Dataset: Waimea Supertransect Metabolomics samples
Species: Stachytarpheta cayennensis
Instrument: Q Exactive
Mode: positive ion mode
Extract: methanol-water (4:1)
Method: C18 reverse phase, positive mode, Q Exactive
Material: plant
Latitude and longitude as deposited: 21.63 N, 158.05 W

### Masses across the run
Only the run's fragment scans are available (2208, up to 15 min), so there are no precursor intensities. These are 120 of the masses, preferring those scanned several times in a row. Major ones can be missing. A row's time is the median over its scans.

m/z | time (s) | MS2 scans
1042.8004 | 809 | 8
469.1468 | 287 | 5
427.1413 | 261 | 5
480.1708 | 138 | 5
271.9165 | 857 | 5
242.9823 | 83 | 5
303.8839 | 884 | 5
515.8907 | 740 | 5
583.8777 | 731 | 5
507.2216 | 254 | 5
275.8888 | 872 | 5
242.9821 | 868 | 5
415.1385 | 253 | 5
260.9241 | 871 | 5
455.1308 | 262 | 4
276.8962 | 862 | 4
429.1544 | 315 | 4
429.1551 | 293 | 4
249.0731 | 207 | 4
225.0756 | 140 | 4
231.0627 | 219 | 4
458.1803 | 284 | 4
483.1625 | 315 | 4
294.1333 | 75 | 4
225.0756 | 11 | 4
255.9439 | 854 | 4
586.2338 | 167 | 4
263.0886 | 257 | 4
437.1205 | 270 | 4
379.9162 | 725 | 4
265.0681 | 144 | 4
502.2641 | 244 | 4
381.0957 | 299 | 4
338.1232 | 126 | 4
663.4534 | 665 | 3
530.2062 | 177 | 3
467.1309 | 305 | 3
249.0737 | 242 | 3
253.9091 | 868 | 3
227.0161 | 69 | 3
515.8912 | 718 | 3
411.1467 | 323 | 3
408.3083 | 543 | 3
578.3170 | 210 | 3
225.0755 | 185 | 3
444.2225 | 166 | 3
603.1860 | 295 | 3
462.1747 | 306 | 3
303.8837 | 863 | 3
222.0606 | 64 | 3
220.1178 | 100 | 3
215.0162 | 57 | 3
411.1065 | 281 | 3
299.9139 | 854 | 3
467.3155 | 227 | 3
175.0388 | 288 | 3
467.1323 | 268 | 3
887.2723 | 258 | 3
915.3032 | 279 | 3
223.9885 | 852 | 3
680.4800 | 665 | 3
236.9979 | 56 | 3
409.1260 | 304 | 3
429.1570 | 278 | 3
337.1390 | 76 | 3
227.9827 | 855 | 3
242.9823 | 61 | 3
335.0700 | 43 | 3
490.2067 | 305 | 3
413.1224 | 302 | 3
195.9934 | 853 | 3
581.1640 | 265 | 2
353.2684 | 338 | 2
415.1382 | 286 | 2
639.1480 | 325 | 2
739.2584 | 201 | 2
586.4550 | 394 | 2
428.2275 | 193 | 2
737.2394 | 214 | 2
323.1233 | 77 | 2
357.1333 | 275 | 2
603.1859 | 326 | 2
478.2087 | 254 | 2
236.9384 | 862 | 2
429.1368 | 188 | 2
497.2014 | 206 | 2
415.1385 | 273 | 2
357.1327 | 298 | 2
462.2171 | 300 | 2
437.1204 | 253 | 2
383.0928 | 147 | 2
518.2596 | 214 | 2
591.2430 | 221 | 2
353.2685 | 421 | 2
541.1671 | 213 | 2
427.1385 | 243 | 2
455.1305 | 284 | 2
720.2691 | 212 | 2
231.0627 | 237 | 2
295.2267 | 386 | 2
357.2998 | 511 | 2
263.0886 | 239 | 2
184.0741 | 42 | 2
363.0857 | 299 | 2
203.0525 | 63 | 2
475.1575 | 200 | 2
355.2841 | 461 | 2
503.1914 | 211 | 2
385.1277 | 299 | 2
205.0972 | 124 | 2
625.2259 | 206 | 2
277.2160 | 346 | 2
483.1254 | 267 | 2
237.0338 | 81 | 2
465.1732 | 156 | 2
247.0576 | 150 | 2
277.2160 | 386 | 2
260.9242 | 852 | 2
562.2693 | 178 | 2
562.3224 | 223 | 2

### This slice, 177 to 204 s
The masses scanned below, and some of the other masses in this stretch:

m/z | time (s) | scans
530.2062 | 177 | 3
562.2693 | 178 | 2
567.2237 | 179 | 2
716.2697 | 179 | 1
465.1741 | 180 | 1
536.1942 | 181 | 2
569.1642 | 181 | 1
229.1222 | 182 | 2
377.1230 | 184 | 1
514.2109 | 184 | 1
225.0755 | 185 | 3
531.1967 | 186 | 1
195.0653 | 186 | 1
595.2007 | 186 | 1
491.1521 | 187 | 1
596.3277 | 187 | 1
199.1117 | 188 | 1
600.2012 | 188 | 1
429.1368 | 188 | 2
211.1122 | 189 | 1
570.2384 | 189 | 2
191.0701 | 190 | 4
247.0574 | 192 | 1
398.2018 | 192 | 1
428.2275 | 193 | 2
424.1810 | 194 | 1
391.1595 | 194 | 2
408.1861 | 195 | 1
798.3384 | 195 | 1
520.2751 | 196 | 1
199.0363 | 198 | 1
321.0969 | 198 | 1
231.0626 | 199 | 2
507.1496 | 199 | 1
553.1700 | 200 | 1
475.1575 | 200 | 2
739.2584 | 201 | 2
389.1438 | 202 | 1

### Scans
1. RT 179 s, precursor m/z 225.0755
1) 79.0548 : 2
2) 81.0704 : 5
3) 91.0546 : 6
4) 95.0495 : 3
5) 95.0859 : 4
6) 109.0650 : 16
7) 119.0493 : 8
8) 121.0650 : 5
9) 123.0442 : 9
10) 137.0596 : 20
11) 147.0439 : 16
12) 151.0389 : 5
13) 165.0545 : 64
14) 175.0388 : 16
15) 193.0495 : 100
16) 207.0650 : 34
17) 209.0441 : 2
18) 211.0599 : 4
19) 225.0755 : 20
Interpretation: Assigned product ions: 207.0650 C11H11O4+, 193.0495 C10H9O4+, 165.0545 C9H9O3+. Composition C11H13O5+; not identified further.

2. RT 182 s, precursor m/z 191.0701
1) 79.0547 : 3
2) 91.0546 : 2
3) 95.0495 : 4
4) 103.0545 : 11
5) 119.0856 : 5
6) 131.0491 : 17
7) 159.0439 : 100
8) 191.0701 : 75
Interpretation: Assigned product ions: 159.0439 C10H7O2+, 131.0491 C9H7O+, 119.0856 C9H11+, 103.0545 C8H7+. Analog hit: Sinapyl alcohol | COc1cc(C=CCO)cc(OC)c1O | [M+H-H2O]+ | delta -2.0157 | -H2. Ion formula C11H11O3+. Treat the relationship as a lead only.

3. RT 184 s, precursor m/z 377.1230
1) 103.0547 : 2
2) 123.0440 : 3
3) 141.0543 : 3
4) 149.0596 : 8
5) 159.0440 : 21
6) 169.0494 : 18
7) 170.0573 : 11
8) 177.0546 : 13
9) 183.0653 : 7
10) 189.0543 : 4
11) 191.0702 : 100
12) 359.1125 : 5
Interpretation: Assigned ions: 191.0702 C11H11O3+, 183.0653 C9H11O4+, 177.0546 C10H9O3+, 169.0494 C8H9O4+, 159.0440 C10H7O2+, 149.0596 C9H9O2+. Likely formula C19H20O8 ([M+H]+, ion C19H21O8+).
Structure candidates for C19H20O8 [M+H]+, most likely first:
- COC1=CC(=O)C(OC)=C(CCCC2=C(OC)C(=O)C=C(OC)C2=O)C1=O 8%
- COC1=CC(=O)C(C2COc3c(cc(O)c(OC)c3OC)C2)=C(OC)C1=O (in silico) 6%
- not listed 86%

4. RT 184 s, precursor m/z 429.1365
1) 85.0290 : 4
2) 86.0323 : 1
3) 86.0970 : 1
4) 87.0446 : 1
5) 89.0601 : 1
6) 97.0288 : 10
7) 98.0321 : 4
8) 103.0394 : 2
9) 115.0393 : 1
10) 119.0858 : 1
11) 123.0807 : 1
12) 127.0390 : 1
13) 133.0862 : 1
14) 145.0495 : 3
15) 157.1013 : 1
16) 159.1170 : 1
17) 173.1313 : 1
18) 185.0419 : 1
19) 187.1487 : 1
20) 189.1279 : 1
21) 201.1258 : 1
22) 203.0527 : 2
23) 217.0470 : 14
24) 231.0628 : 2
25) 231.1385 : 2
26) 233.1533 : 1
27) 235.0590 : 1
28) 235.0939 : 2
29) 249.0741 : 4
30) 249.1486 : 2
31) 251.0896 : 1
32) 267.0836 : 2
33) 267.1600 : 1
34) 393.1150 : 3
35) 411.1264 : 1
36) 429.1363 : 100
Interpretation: Tentative composition C17H26NaO11+.

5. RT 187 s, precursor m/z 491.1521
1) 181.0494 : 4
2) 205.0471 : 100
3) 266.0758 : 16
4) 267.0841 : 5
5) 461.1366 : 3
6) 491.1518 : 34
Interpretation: Likely formula C22H28O11 ([M+Na]+, ion C22H28NaO11+).
Structure candidates for C22H28O11 [M+Na]+, most likely first:
- COc1cc(C(=O)C(CO)Oc2c(OC)cc(C(O)C(O)CO)cc2OC)cc(OC)c1O (in silico) 19%
- not listed 81%

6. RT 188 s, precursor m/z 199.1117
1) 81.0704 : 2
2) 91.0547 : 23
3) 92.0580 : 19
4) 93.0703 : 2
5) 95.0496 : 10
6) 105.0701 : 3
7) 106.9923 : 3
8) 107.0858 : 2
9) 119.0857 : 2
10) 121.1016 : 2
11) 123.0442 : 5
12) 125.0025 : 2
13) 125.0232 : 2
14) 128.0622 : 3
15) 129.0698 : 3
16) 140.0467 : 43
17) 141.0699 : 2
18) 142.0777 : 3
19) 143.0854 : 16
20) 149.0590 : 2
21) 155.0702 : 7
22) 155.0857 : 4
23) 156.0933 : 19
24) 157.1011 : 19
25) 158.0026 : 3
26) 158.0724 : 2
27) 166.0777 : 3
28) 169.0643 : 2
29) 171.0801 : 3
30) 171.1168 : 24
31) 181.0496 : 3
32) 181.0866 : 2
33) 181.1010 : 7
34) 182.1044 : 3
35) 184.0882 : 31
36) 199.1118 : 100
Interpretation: Fragments: 181.1010 C14H13+, 171.1168 C13H15+, 157.1011 C12H13+, 143.0854 C11H11+, 95.0496 C6H7O+, 91.0547 C7H7+. Composition C14H15O+; not identified further. Possibly formed in the source.

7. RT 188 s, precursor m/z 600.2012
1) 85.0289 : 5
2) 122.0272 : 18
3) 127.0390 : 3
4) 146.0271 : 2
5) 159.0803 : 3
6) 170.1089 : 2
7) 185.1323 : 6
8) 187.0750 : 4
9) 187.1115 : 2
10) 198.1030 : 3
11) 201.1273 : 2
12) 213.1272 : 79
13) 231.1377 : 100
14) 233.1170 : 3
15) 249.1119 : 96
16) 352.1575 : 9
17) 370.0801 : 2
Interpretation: Tentative formulas, best first: C29H34N3O9S+ 0.09.

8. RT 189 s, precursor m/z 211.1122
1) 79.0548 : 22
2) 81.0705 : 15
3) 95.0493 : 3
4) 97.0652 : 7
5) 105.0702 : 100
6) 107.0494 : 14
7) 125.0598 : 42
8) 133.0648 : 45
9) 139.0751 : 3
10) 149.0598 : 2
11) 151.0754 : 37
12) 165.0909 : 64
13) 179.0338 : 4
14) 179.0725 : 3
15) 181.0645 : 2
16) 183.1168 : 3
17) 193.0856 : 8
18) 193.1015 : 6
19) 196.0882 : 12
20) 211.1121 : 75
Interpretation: Mass differences fit C6H6 to 133.0648. Low-mass fragments fit 107.0494 C7H7O+, 105.0702 C8H9+, 79.0548 C6H7+.

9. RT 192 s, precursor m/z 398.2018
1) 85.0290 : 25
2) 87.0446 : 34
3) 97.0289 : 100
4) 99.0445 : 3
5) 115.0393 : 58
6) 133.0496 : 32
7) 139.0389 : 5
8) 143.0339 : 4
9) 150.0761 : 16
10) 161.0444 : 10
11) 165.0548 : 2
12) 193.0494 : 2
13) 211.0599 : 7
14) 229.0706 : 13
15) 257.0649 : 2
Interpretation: Fragments: 133.0496 C5H9O4+, 115.0393 C5H7O3+, 97.0289 C5H5O2+, 87.0446 C4H7O2+. Likely formula C16H28O10 ([M+NH4]+, ion C16H32NO10+).

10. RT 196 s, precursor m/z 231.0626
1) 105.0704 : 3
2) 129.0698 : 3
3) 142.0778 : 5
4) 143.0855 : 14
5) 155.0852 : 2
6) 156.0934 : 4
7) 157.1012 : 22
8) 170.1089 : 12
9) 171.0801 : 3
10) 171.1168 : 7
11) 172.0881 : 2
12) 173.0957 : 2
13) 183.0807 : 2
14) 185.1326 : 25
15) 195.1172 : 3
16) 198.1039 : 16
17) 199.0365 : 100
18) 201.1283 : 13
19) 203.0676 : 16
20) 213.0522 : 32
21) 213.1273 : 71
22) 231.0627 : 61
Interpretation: Likely formula C11H12O4 ([M+Na]+, ion C11H12NaO4+).

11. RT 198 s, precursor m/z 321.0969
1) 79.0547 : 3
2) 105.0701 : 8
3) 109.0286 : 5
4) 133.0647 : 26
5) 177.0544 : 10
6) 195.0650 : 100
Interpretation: Composition C16H17O7+; not identified further.

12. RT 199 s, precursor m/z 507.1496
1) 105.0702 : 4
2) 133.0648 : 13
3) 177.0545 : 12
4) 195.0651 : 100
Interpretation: Tentative composition C24H27O12+.

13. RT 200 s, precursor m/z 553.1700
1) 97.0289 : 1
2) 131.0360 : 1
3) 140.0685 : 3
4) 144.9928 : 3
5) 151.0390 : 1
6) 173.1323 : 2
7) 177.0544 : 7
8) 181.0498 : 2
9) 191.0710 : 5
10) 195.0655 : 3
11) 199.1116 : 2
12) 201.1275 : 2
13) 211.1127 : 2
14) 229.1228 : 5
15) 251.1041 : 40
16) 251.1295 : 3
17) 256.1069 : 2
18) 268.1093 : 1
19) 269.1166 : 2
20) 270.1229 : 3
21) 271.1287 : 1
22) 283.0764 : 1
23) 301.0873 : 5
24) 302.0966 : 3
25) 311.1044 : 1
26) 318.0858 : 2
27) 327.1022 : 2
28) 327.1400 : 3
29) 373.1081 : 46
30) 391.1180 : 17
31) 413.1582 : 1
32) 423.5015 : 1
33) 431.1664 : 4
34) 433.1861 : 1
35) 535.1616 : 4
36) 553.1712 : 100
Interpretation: Mass differences fit C6H10O5 to 391.1180, C6H12O6 to 373.1081.

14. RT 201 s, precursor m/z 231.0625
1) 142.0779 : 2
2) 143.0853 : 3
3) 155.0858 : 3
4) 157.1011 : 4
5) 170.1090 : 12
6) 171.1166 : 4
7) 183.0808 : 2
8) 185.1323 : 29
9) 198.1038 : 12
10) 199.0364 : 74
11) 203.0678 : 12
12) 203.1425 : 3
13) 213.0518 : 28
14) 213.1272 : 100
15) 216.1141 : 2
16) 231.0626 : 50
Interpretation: Fragments: 213.0518 C11H10NaO3+, 203.0678 C10H12NaO3+, 199.0364 C10H8NaO3+. Likely formula C11H12O4 ([M+Na]+, ion C11H12NaO4+).

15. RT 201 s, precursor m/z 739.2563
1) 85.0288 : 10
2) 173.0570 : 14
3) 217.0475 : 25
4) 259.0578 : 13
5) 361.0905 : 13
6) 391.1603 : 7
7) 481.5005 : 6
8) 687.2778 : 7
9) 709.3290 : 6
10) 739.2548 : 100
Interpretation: Tentative formulas, best first: C36H44NaO15+ 0.53. The first would be C36H44O15 as [M+Na]+. Low-mass fragments fit 85.0288 C4H5O2+.

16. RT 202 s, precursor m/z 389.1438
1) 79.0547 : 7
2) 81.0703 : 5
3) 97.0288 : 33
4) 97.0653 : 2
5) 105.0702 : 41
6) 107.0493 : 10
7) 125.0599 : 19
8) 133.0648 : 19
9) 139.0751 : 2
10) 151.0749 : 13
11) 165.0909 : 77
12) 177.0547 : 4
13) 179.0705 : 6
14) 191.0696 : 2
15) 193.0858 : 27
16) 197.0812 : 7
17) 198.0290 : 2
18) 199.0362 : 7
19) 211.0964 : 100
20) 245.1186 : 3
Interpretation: Likely formula C17H24O10 ([M+H]+, ion C17H25O10+).

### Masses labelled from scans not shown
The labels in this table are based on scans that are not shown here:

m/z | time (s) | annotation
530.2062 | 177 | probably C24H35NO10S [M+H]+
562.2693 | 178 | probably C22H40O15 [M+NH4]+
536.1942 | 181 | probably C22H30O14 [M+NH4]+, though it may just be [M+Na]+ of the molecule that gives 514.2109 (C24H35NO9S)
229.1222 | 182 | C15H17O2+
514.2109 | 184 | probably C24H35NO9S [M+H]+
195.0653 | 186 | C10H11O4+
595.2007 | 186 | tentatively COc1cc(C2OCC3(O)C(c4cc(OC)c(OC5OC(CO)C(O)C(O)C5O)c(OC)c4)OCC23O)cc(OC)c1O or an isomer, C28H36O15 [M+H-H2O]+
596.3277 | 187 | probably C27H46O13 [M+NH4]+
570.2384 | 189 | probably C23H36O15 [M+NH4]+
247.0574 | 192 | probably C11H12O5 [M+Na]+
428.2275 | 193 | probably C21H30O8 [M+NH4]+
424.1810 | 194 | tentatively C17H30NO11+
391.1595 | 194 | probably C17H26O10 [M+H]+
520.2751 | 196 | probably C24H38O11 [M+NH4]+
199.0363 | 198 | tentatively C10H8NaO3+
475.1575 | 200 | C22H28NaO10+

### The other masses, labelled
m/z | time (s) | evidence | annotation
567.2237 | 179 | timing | probably [M+Na]+ of the molecule that gives 562.2693 (C22H40O15)
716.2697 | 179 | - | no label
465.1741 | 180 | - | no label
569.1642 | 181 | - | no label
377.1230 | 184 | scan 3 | probably C19H20O8 [M+H]+
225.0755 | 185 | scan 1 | C11H13O5+
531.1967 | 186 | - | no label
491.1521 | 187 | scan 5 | probably C22H28O11 [M+Na]+
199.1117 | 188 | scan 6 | C14H15O+
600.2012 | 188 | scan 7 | no label
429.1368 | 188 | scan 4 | tentatively C17H26NaO11+
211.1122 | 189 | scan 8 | no label
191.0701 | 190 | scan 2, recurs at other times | C11H11O3+ (perhaps background, or a peak's tail)
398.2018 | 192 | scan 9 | probably C16H28O10 [M+NH4]+
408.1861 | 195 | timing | probably [M+NH4]+ of the molecule that gives 391.1595 (C17H26O10)
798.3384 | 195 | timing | probably [2M+NH4]+ of the molecule that gives 391.1595 (C17H26O10)
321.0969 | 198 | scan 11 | C16H17O7+
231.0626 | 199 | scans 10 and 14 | probably C11H12O4 [M+Na]+
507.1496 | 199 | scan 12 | tentatively C24H27O12+
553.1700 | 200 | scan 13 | no label
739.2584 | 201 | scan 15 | no label
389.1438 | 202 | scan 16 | probably C17H24O10 [M+H]+

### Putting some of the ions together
- At 178 s, 2 masses probably come from one molecule, C22H40O15: 562.2693 [M+NH4]+ and 567.2237 [M+Na]+.
- At 194 s, 3 masses probably come from one molecule, C17H26O10: 391.1595 [M+H]+, 408.1861 [M+NH4]+ and 798.3384 [2M+NH4]+.